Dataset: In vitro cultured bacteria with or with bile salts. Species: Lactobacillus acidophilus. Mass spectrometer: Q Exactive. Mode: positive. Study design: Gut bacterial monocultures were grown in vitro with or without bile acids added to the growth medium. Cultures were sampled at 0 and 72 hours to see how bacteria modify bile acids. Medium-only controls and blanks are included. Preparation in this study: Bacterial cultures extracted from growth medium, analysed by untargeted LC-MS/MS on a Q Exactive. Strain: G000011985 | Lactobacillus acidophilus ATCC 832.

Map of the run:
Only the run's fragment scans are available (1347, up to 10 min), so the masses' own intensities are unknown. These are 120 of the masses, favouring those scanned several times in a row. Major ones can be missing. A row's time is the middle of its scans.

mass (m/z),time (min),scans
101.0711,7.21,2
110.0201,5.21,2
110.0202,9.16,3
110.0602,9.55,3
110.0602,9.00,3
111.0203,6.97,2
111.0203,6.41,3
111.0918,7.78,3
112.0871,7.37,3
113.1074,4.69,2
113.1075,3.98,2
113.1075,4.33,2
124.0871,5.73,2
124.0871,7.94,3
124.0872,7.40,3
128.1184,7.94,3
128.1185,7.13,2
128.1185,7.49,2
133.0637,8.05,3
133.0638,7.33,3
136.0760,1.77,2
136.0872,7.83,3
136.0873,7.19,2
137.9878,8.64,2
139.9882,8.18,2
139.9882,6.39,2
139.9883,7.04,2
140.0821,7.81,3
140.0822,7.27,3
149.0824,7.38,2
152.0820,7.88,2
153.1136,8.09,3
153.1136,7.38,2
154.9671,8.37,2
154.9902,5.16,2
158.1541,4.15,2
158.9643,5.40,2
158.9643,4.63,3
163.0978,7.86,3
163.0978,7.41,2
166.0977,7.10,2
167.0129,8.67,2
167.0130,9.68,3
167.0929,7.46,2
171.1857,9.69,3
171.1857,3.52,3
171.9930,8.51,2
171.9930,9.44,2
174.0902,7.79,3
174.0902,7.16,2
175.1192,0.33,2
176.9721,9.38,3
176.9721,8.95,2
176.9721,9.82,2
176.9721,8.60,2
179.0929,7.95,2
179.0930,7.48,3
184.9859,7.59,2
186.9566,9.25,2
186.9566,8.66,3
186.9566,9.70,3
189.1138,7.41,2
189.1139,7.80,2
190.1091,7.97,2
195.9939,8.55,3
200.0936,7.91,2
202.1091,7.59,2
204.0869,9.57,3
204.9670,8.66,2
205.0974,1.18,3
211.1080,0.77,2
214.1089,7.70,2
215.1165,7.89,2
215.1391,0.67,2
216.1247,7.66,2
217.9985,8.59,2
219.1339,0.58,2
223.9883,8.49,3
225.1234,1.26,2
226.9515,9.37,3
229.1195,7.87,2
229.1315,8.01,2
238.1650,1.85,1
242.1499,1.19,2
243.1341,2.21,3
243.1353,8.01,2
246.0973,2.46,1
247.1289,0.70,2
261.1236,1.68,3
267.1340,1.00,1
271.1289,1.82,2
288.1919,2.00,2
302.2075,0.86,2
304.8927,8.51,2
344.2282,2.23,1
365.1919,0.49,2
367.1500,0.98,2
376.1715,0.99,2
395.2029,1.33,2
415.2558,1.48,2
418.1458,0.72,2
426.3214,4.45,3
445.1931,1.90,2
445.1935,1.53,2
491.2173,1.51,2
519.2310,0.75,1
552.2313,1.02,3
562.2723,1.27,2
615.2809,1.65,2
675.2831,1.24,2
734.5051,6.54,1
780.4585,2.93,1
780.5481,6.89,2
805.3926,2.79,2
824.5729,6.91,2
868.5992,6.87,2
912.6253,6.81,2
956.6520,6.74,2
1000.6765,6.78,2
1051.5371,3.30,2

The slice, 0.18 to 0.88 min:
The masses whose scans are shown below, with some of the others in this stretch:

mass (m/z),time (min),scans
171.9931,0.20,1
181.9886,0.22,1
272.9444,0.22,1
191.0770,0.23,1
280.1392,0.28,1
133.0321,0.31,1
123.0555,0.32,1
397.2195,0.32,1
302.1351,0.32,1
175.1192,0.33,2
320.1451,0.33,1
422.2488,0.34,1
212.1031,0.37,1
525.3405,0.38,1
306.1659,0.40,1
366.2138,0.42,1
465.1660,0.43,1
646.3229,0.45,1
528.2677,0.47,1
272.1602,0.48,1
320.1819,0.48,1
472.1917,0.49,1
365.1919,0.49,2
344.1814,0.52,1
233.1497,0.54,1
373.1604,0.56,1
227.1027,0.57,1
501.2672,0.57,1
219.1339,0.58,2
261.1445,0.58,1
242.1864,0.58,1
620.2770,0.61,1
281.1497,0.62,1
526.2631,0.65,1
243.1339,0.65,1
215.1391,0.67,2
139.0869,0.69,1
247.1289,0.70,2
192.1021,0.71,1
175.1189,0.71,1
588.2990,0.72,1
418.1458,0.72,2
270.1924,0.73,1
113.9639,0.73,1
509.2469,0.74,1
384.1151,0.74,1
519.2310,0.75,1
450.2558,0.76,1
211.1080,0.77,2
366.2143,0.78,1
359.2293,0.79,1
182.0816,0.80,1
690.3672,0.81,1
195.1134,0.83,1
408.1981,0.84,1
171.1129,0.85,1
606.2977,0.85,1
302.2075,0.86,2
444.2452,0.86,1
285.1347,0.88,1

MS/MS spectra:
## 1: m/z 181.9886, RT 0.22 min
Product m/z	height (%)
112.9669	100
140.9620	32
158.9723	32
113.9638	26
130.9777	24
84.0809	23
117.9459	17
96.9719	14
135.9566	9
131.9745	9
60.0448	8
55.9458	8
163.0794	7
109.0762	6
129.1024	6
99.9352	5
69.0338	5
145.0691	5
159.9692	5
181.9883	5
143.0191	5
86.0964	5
Likely inorganic or metal-containing ion. Confidence 0.80.

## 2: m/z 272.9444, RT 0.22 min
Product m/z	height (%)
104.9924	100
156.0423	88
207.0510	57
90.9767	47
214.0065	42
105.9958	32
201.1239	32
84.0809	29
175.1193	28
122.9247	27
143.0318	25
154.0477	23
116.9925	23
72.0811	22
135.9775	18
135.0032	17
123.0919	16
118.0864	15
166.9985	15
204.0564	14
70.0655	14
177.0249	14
Likely inorganic or metal-containing ion. A better scan would help confirm this. Confidence 0.78.

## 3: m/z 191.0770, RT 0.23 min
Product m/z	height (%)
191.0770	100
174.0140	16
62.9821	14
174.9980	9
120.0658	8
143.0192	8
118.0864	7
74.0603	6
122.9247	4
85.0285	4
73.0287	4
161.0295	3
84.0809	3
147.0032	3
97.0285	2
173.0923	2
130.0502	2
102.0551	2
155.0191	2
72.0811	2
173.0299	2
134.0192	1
Small ions: 120.0658 C4H10NO3+, 118.0864 C5H12NO2+.

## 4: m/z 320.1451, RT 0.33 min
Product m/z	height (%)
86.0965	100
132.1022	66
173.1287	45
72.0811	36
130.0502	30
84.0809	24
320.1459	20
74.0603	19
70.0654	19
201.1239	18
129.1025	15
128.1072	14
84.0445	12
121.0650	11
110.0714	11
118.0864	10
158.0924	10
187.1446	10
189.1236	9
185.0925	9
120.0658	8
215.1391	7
Tentative composition C12H22N3O7+. Confidence 0.68.
Peaks:
- 320.1459 = precursor
- 215.1391 = C10H19N2O3+
- 201.1239 = C9H17N2O3+
- 189.1236 = C8H17N2O3+
- 187.1446 = C9H19N2O2+
- 185.0925 = C8H13N2O3+
- 173.1287 = C8H17N2O2+
- 158.0924 = C6H12N3O2+
- 132.1022 = C6H14NO2+
- 130.0502 = C5H8NO3+
- 129.1025 = C6H13N2O+
- 128.1072 = C7H14NO+
- 121.0650 = C8H9O+
- 120.0658 = C4H10NO3+
- 118.0864 = C5H12NO2+
- 110.0714 = C5H8N3+
- 86.0965 = C5H12N+
- 84.0809 = C5H10N+
- 84.0445 = C4H6NO+
- 74.0603 = C3H8NO+
- 72.0811 = C4H10N+
- 70.0654 = C4H8N+

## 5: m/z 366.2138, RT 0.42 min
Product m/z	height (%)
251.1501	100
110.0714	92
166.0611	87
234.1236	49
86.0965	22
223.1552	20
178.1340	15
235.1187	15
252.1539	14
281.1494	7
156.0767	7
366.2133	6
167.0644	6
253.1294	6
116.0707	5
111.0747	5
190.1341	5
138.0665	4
Likely formula C17H27N5O4 ([M+H]+, ion C17H28N5O4+). Confidence 0.98.
Chance of each structure for C17H27N5O4 [M+H]+:
- 47% CC(C)CC(N)C(=O)NC(Cc1cnc[nH]1)C(=O)N1CCCC1C(=O)O
- 11% CCC(C)C(N)C(=O)NC(Cc1cnc[nH]1)C(=O)N1CCCC1C(=O)O
- 42% not listed
Peaks:
- 366.2133 = precursor
- 281.1494 = C14H21N2O4+ loss of C3H7N3
- 253.1294 = C11H17N4O3+
- 251.1501 = C12H19N4O2+
- 235.1187 = C11H15N4O2+
- 234.1236 = C12H16N3O2+
- 223.1552 = C11H19N4O+
- 190.1341 = C11H16N3+
- 178.1340 = C10H16N3+
- 166.0611 = C7H8N3O2+
- 156.0767 = C6H10N3O2+
- 138.0665 = C6H8N3O+
- 116.0707 = C5H10NO2+
- 110.0714 = C5H8N3+
- 86.0965 = C5H12N+

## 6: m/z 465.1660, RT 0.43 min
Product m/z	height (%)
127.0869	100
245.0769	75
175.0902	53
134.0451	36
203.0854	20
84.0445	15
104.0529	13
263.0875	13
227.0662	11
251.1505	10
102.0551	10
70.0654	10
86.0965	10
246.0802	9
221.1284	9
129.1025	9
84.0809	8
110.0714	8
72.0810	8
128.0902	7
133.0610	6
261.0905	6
Likely formula C17H28N4O9S ([M+H]+, ion C17H29N4O9S+). Confidence 0.95. Class: Polypeptides.
Chance of each structure for C17H28N4O9S [M+H]+:
- 18% CSCCC(NC(=O)C(C)N)C(=O)NC(CCC(=O)O)C(=O)NC(CC(=O)O)C(=O)O (in silico)
- 82% not listed
Peaks:
- 263.0875 = C9H15N2O7+
- 261.0905 = C10H17N2O4S+
- 251.1505 = C12H19N4O2+
- 245.0769 = C9H13N2O6+
- 227.0662 = C9H11N2O5+
- 221.1284 = C12H17N2O2+
- 175.0902 = C7H15N2OS+
- 134.0451 = C4H8NO4+
- 133.0610 = C4H9N2O3+
- 129.1025 = C6H13N2O+
- 127.0869 = C6H11N2O+
- 110.0714 = C5H8N3+
- 104.0529 = C4H10NS+
- 102.0551 = C4H8NO2+
- 86.0965 = C5H12N+
- 84.0809 = C5H10N+
- 84.0445 = C4H6NO+
- 72.0810 = C4H10N+
- 70.0654 = C4H8N+

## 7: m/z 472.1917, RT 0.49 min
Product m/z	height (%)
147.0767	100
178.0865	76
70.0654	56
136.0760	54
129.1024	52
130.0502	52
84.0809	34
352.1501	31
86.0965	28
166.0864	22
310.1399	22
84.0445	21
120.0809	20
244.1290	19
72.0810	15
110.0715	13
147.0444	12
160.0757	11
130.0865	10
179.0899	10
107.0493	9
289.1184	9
Mass differences fit C6H10O5 to 310.1399. Small ions: 166.0864 C9H12NO2+, 147.0767 C5H11N2O3+, 136.0760 C8H10NO+, 130.0865 C6H12NO2+, 130.0502 C5H8NO3+, 129.1024 C6H13N2O+, 120.0809 C8H10N+, 110.0715 C5H8N3+, 107.0493 C7H7O+, 86.0965 C5H12N+, 84.0809 C5H10N+, 84.0445 C4H6NO+, 72.0810 C4H10N+, 70.0654 C4H8N+.

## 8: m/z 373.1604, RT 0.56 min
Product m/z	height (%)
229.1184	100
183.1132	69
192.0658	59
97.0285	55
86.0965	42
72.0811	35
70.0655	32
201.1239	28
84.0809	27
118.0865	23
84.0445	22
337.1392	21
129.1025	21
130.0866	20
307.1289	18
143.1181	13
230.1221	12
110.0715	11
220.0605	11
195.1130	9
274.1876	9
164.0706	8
Tentative composition C16H25N2O8+. Confidence 0.80.
Peaks:
- 337.1392 = C16H21N2O6+ loss of 2 H2O
- 307.1289 = C15H19N2O5+
- 229.1184 = C10H17N2O4+
- 201.1239 = C9H17N2O3+
- 195.1130 = C10H15N2O2+
- 192.0658 = C10H10NO3+
- 183.1132 = C9H15N2O2+
- 164.0706 = C9H10NO2+
- 143.1181 = C7H15N2O+
- 130.0866 = C6H12NO2+
- 129.1025 = C6H13N2O+
- 118.0865 = C5H12NO2+
- 97.0285 = C5H5O2+
- 86.0965 = C5H12N+
- 84.0809 = C5H10N+
- 84.0445 = C4H6NO+
- 72.0811 = C4H10N+
- 70.0655 = C4H8N+

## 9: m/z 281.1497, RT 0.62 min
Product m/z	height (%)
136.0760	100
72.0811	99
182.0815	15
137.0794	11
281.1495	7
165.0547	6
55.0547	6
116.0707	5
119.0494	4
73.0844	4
Ion formula C14H21N2O4+; adduct and structure open. Confidence 1.00. Class: Carboxylic acids and derivatives.
Peaks:
- 281.1495 = precursor
- 182.0815 = C9H12NO3+ loss of C5H9NO
- 165.0547 = C9H9O3+
- 136.0760 = C8H10NO+
- 119.0494 = C8H7O+
- 116.0707 = C5H10NO2+
- 72.0811 = C4H10N+
- 55.0547 = C4H7+

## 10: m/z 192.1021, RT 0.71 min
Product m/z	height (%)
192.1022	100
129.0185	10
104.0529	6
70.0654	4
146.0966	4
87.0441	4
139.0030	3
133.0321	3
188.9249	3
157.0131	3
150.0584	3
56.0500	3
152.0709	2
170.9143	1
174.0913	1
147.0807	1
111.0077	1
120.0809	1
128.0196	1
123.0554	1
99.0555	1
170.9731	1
Tentative composition C11H14NO2+. Possibly formed in the source.

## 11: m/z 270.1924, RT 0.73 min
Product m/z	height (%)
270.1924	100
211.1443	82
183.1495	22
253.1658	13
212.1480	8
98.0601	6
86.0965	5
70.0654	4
Tentatively cyclo(L-Leu-Arg), CC(C)CC1NC(=O)C(CCCNC(=N)N)NC1=O or a related isomer (C12H23N5O2, [M+H]+). Confidence 0.51. Class: Carboxylic acids and derivatives.
Chance of each structure for C12H23N5O2 [M+H]+:
- 36% cyclo(L-Leu-Arg), CC(C)CC1NC(=O)C(CCCNC(=N)N)NC1=O
- 8% CCC(C)C1NC(=O)C(CCCNC(=N)N)NC1=O (in silico)
- 56% not listed
Peaks:
- 270.1924 = precursor
- 253.1658 = C12H21N4O2+ loss of NH3
- 211.1443 = C11H19N2O2+ loss of CH5N3
- 183.1495 = C10H19N2O+ loss of C2H5N3O
- 98.0601 = C5H8NO+
- 86.0965 = C5H12N+
- 70.0654 = C4H8N+

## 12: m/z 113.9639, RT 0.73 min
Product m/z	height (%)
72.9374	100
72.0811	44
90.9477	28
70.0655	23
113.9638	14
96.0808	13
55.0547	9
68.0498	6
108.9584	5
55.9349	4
Probably not a sample metabolite as such: iron adduct ion, FeC2H4NO+. A better scan would help confirm this. Confidence 0.95.

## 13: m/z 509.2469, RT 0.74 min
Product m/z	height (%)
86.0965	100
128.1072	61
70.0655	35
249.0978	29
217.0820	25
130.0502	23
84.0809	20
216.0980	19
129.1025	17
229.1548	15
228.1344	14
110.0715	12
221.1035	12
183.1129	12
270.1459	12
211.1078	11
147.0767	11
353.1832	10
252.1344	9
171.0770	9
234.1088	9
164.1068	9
Tentative composition C20H37N4O11+. A better scan would help confirm this. Confidence 0.72.
Peaks:
- 353.1832 = C18H27NO6+•
- 270.1459 = C12H20N3O4+
- 252.1344 = C12H18N3O3+
- 234.1088 = C8H16N3O5+
- 229.1548 = C11H21N2O3+
- 228.1344 = C10H18N3O3+
- 221.1035 = C10H13N4O2+
- 217.0820 = C8H13N2O5+
- 216.0980 = C8H14N3O4+
- 211.1078 = C10H15N2O3+
- 183.1129 = C9H15N2O2+
- 171.0770 = C7H11N2O3+
- 164.1068 = C10H14NO+
- 147.0767 = C5H11N2O3+
- 130.0502 = C5H8NO3+
- 129.1025 = C6H13N2O+
- 128.1072 = C7H14NO+
- 110.0715 = C5H8N3+
- 86.0965 = C5H12N+
- 84.0809 = C5H10N+
- 70.0655 = C4H8N+

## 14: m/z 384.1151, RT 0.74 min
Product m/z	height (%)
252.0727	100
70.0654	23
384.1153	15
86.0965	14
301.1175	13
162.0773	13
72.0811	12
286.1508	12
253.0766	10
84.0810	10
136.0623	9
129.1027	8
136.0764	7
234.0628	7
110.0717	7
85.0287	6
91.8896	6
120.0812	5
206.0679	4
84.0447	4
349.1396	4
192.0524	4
[M+H]+ of C14H17N5O8: S-N6-succinyladenosine, O=C(O)CC(Nc1ncnc2c1ncn2C1OC(CO)C(O)C1O)C(=O)O. Confidence 0.90. Class: Purine nucleosides.
Chance of each structure for C14H17N5O8 [M+H]+:
- 90% S-N6-succinyladenosine, O=C(O)CC(Nc1ncnc2c1ncn2C1OC(CO)C(O)C1O)C(=O)O
- 10% not listed
Peaks:
- 384.1153 = precursor
- 252.0727 = C9H10N5O4+
- 234.0628 = C9H8N5O3+
- 206.0679 = C8H8N5O2+
- 192.0524 = C7H6N5O2+
- 162.0773 = C7H8N5+
- 136.0764 = C8H10NO+
- 136.0623 = C5H6N5+ protonated adenine
- 129.1027 = C6H13N2O+
- 120.0812 = C8H10N+
- 110.0717 = C5H8N3+
- 86.0965 = C5H12N+
- 85.0287 = C4H5O2+
- 84.0810 = C5H10N+
- 84.0447 = C4H6NO+
- 72.0811 = C4H10N+
- 70.0654 = C4H8N+

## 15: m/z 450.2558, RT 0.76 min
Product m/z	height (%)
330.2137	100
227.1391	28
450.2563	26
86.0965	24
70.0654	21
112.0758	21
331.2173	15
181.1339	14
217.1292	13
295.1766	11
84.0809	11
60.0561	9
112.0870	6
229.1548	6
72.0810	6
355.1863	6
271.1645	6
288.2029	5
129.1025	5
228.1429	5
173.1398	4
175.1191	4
Tentative composition C18H36N5O8+. Confidence 0.52.
Peaks:
- 450.2563 = precursor
- 355.1863 = C17H27N2O6+
- 330.2137 = C14H28N5O4+
- 288.2029 = C12H26N5O3+
- 229.1548 = C11H21N2O3+
- 227.1391 = C11H19N2O3+
- 217.1292 = C8H17N4O3+
- 181.1339 = C10H17N2O+
- 175.1191 = C6H15N4O2+
- 173.1398 = C7H17N4O+
- 129.1025 = C6H13N2O+
- 112.0870 = C5H10N3+
- 112.0758 = C6H10NO+
- 86.0965 = C5H12N+
- 84.0809 = C5H10N+
- 72.0810 = C4H10N+
- 70.0654 = C4H8N+

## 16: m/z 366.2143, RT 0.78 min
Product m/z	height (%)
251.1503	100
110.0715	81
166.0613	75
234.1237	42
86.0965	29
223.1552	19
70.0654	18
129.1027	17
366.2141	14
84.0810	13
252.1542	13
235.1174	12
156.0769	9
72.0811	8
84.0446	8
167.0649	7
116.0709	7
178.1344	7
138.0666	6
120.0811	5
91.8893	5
Tentatively CCC(C)C(N)C(=O)NC(Cc1cnc[nH]1)C(=O)N1CCCC1C(=O)O or a related isomer (C17H27N5O4, [M+H]+). Confidence 0.52.
Chance of each structure for C17H27N5O4 [M+H]+:
- 22% CCC(C)C(N)C(=O)NC(Cc1cnc[nH]1)C(=O)N1CCCC1C(=O)O
- 4% CC(C)CC(N)C(=O)NC(Cc1cnc[nH]1)C(=O)N1CCCC1C(=O)O
- 74% not listed
Peaks:
- 366.2141 = precursor
- 251.1503 = C12H19N4O2+
- 234.1237 = C12H16N3O2+
- 223.1552 = C11H19N4O+
- 178.1344 = C10H16N3+
- 166.0613 = C7H8N3O2+
- 156.0769 = C6H10N3O2+
- 138.0666 = C6H8N3O+
- 129.1027 = C6H13N2O+
- 120.0811 = C8H10N+
- 116.0709 = C5H10NO2+
- 110.0715 = C5H8N3+
- 86.0965 = C5H12N+
- 84.0810 = C5H10N+
- 84.0446 = C4H6NO+
- 72.0811 = C4H10N+
- 70.0654 = C4H8N+

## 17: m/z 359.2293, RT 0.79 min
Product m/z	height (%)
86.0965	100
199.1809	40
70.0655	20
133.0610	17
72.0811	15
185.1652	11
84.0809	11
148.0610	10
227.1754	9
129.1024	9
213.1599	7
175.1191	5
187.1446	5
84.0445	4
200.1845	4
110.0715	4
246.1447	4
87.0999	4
Tentatively Ile-Leu-Asn, CCC(C)C(N)C(=O)NC(CC(C)C)C(=O)NC(CC(N)=O)C(=O)O or a related isomer (C16H30N4O5, [M+H]+). Confidence 0.50. Class: Polypeptides.
Chance of each structure for C16H30N4O5 [M+H]+:
- 10% Ile-Leu-Asn, CCC(C)C(N)C(=O)NC(CC(C)C)C(=O)NC(CC(N)=O)C(=O)O
- 6% Leu-Leu-Asn, CC(C)CC(N)C(=O)NC(CC(C)C)C(=O)NC(CC(N)=O)C(=O)O
- 5% Leu-Ile-Asn, CCC(C)C(NC(=O)C(N)CC(C)C)C(=O)NC(CC(N)=O)C(=O)O
- 5% Ile-Ile-Asn, CCC(C)C(N)C(=O)NC(C(=O)NC(CC(N)=O)C(=O)O)C(C)CC
- 74% not listed
Peaks:
- 246.1447 = C10H20N3O4+
- 227.1754 = C12H23N2O2+
- 213.1599 = C11H21N2O2+
- 199.1809 = C11H23N2O+
- 187.1446 = C9H19N2O2+
- 185.1652 = C10H21N2O+
- 175.1191 = C6H15N4O2+
- 148.0610 = C5H10NO4+
- 133.0610 = C4H9N2O3+
- 129.1024 = C6H13N2O+
- 110.0715 = C5H8N3+
- 86.0965 = C5H12N+
- 84.0809 = C5H10N+
- 84.0445 = C4H6NO+
- 72.0811 = C4H10N+
- 70.0655 = C4H8N+

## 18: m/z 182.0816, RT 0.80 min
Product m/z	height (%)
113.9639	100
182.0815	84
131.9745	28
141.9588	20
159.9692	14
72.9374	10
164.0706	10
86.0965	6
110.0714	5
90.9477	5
Ion formula C9H12NO3+; adduct and structure open. Possibly formed in the source. Some main peaks are unassigned, so the spectrum may be mixed.

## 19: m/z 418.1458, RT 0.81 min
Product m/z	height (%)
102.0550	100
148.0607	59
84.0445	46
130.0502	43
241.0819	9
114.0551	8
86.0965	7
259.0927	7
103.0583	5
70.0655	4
Likely formula C16H23N3O10 ([M+H]+, ion C16H24N3O10+). Confidence 0.80.
Peaks:
- 259.0927 = C10H15N2O6+
- 241.0819 = C10H13N2O5+
- 148.0607 = C5H10NO4+
- 130.0502 = C5H8NO3+
- 114.0551 = C5H8NO2+
- 102.0550 = C4H8NO2+
- 86.0965 = C5H12N+
- 84.0445 = C4H6NO+
- 70.0655 = C4H8N+

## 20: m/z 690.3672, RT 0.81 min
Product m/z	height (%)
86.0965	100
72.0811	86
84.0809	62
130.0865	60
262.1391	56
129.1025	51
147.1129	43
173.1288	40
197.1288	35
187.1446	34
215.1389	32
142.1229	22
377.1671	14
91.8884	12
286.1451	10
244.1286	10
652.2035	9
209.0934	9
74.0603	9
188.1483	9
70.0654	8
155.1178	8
Small ions: 173.1288 C8H17N2O2+, 155.1178 C8H15N2O+, 147.1129 C6H15N2O2+, 142.1229 C8H16NO+, 130.0865 C6H12NO2+, 129.1025 C6H13N2O+, 86.0965 C5H12N+, 84.0809 C5H10N+, 74.0603 C3H8NO+, 72.0811 C4H10N+, 70.0654 C4H8N+.

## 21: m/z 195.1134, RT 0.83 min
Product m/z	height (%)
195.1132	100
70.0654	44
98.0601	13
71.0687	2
Tentatively O=C1C2CCCN2C(=O)C2CCCN12 or a related isomer (C10H14N2O2, [M+H]+). Confidence 0.67.
Peaks:
- 195.1132 = precursor
- 98.0601 = C5H8NO+ loss of C5H7NO
- 70.0654 = C4H8N+

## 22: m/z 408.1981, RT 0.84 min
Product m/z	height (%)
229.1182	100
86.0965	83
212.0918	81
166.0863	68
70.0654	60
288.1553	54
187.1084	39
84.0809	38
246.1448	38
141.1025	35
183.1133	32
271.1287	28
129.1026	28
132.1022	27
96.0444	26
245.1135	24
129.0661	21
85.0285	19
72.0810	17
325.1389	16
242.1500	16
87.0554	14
Likely formula C16H29N3O9 ([M+H]+, ion C16H30N3O9+). Confidence 0.75.
Peaks:
- 325.1389 = C15H21N2O6+
- 288.1553 = C12H22N3O5+
- 271.1287 = C12H19N2O5+
- 246.1448 = C10H20N3O4+
- 245.1135 = C10H17N2O5+
- 242.1500 = C11H20N3O3+
- 229.1182 = C10H17N2O4+
- 212.0918 = C10H14NO4+
- 187.1084 = C8H15N2O3+
- 183.1133 = C9H15N2O2+
- 166.0863 = C9H12NO2+
- 141.1025 = C7H13N2O+
- 132.1022 = C6H14NO2+
- 129.1026 = C6H13N2O+
- 129.0661 = C5H9N2O2+
- 96.0444 = C5H6NO+
- 87.0554 = C3H7N2O+
- 86.0965 = C5H12N+
- 85.0285 = C4H5O2+
- 84.0809 = C5H10N+
- 72.0810 = C4H10N+
- 70.0654 = C4H8N+

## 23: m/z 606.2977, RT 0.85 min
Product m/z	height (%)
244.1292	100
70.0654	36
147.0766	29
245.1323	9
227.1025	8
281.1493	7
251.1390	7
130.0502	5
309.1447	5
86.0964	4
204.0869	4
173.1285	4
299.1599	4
Ion formula C25H44N5O12+; adduct and structure open. Confidence 0.93.
Peaks:
- 309.1447 = C15H21N2O5+
- 299.1599 = C14H23N2O5+
- 281.1493 = C14H21N2O4+
- 251.1390 = C13H19N2O3+
- 244.1292 = C10H18N3O4+
- 227.1025 = C10H15N2O4+
- 204.0869 = C8H14NO5+
- 173.1285 = C8H17N2O2+
- 147.0766 = C5H11N2O3+
- 130.0502 = C5H8NO3+
- 86.0964 = C5H12N+
- 70.0654 = C4H8N+

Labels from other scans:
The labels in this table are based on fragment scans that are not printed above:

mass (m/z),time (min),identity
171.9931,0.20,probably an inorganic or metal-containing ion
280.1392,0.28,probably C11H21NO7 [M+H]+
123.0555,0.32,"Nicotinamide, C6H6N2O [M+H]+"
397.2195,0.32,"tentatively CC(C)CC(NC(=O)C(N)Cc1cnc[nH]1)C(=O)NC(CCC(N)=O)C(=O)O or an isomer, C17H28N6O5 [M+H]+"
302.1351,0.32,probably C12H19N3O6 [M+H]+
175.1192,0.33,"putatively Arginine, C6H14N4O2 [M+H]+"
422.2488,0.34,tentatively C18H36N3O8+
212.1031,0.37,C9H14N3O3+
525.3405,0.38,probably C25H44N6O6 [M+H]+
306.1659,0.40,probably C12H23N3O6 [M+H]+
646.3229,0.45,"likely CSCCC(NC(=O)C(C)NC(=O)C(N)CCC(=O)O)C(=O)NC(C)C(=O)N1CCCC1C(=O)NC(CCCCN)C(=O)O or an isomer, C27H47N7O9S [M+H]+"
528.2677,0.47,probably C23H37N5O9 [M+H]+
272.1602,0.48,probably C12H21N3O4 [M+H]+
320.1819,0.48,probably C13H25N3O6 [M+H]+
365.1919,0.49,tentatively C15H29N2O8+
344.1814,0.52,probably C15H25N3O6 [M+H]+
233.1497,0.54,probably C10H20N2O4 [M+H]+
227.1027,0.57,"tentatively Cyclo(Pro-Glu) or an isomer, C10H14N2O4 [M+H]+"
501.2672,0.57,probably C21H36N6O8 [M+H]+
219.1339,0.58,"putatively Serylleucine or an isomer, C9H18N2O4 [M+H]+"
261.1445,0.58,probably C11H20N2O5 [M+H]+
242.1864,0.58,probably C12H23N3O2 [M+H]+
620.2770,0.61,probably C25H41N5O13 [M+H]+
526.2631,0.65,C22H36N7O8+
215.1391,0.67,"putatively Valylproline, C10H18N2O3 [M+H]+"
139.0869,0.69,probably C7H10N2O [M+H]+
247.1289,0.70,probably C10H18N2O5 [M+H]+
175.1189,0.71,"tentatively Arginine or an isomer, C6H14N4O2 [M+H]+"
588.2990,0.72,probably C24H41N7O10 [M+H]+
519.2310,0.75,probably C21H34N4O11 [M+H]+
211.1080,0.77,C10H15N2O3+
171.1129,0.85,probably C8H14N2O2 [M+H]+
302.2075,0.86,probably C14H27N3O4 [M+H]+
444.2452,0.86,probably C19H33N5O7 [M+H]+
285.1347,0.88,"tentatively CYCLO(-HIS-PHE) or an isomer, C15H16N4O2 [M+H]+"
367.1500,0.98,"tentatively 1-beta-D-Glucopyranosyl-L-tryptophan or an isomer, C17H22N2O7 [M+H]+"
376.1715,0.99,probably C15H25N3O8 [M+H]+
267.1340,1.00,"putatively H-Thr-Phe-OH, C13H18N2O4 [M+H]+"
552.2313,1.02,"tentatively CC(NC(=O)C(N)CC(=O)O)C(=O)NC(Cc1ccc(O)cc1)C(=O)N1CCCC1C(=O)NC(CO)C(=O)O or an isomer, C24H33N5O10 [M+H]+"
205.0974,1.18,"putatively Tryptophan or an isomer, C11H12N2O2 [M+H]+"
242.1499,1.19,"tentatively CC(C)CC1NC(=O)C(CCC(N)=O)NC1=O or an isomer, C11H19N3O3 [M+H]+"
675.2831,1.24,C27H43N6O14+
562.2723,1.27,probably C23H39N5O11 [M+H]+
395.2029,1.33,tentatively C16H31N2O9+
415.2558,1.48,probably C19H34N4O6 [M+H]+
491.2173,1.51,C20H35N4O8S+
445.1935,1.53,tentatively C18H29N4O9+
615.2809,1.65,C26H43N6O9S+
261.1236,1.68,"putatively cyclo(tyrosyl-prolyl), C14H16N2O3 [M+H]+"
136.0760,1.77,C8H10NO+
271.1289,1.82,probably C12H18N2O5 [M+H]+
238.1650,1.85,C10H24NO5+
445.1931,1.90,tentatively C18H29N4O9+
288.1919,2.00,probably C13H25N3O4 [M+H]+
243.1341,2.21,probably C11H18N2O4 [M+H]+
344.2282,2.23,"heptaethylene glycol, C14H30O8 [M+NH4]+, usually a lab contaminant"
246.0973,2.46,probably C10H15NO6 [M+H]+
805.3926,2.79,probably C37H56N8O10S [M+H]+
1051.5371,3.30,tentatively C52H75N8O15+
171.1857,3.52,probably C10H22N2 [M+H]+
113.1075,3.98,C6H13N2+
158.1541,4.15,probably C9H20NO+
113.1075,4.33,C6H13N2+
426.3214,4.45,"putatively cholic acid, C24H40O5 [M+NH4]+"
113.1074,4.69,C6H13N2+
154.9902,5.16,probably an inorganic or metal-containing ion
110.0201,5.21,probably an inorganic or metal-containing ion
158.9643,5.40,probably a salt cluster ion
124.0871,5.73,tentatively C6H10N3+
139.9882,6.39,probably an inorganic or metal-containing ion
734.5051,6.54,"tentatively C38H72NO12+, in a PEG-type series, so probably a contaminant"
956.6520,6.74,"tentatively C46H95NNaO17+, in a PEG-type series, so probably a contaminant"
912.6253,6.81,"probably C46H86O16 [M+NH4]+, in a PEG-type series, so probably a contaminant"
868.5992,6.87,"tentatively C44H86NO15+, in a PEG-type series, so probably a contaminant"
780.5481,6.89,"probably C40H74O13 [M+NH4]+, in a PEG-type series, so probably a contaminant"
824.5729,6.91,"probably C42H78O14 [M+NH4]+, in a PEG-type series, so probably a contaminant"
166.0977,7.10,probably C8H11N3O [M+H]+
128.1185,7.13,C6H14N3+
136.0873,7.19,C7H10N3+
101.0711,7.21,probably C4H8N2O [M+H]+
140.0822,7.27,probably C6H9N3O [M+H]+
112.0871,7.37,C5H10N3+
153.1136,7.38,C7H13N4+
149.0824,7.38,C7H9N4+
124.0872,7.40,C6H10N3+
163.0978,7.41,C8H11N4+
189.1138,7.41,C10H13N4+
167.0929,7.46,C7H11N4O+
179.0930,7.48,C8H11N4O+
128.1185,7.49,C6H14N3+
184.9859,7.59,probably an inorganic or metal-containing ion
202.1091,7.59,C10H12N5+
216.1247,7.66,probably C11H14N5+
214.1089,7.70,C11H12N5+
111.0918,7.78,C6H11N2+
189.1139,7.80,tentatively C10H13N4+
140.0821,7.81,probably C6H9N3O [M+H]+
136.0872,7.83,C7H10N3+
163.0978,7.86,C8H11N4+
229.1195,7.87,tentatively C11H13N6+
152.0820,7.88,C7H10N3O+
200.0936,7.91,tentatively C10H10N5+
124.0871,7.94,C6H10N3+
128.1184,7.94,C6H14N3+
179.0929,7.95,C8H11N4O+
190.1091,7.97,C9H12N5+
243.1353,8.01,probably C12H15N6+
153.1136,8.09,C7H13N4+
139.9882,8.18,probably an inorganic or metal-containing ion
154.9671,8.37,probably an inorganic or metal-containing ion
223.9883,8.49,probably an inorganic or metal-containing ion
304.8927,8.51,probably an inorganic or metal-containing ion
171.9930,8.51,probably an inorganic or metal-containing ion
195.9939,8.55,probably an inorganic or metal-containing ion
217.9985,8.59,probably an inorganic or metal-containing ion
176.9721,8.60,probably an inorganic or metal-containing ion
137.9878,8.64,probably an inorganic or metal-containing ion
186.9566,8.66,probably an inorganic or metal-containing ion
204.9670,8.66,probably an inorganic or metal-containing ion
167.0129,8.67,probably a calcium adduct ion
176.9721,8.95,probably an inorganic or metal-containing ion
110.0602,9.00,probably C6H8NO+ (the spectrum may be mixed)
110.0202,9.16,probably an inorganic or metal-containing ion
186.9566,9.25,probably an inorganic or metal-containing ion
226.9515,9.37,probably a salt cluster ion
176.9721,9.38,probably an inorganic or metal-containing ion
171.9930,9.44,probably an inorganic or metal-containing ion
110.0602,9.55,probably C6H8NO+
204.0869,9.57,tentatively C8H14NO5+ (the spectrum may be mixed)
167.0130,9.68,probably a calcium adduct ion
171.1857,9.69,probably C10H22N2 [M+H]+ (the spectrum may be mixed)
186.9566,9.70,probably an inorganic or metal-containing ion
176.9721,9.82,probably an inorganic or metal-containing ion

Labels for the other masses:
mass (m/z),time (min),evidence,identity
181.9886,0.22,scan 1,probably an inorganic or metal-containing ion
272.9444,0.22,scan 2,probably an inorganic or metal-containing ion
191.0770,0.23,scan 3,unassigned
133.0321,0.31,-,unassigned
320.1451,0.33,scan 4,tentatively C12H22N3O7+
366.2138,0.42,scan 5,probably C17H27N5O4 [M+H]+
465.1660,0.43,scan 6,probably C17H28N4O9S [M+H]+
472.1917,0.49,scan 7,unassigned
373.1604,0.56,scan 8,tentatively C16H25N2O8+
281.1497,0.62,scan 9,C14H21N2O4+
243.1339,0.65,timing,probably [M+H-H2O]+ of the molecule that gives 261.1445 (C11H20N2O5)
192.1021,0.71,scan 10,tentatively C11H14NO2+
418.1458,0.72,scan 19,probably C16H23N3O10 [M+H]+
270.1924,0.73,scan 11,"tentatively cyclo(L-Leu-Arg) or an isomer, C12H23N5O2 [M+H]+"
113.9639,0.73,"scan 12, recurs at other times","probably an iron adduct ion (perhaps background, or a peak's tail)"
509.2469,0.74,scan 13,tentatively C20H37N4O11+
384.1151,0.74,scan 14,"S-N6-succinyladenosine, C14H17N5O8 [M+H]+"
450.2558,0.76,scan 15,tentatively C18H36N5O8+
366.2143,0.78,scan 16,"tentatively CCC(C)C(N)C(=O)NC(Cc1cnc[nH]1)C(=O)N1CCCC1C(=O)O or an isomer, C17H27N5O4 [M+H]+"
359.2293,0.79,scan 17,"tentatively Ile-Leu-Asn or an isomer, C16H30N4O5 [M+H]+"
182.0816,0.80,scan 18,probably C9H12NO3+ (the spectrum may be mixed)
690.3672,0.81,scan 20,unassigned
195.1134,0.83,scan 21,"tentatively O=C1C2CCCN2C(=O)C2CCCN12 or an isomer, C10H14N2O2 [M+H]+"
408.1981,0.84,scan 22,probably C16H29N3O9 [M+H]+
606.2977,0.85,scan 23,C25H44N5O12+
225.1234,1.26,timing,probably [M+H-NH3]+ of the molecule that gives 242.1499 (tentatively CC(C)CC1NC(=O)C(CCC(N)=O)NC1=O or an isomer)
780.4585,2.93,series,"probably an ethoxylated polymer, one of a series with steps of C2H4O"
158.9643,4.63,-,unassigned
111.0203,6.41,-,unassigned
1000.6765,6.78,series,"probably an ethoxylated polymer, one of a series with steps of C2H4O"
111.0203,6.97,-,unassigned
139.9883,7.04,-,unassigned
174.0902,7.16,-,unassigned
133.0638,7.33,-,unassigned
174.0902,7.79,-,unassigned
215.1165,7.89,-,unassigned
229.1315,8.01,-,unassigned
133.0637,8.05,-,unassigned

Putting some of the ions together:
- At 0.58 min, 2 masses probably come from one molecule, C11H20N2O5: 261.1445 [M+H]+ and 243.1339 [M+H-H2O]+.
- At 1.19 min, 2 masses probably come from one molecule, tentatively CC(C)CC1NC(=O)C(CCC(N)=O)NC1=O or an isomer (C11H19N3O3): 242.1499 [M+H]+ and 225.1234 [M+H-NH3]+.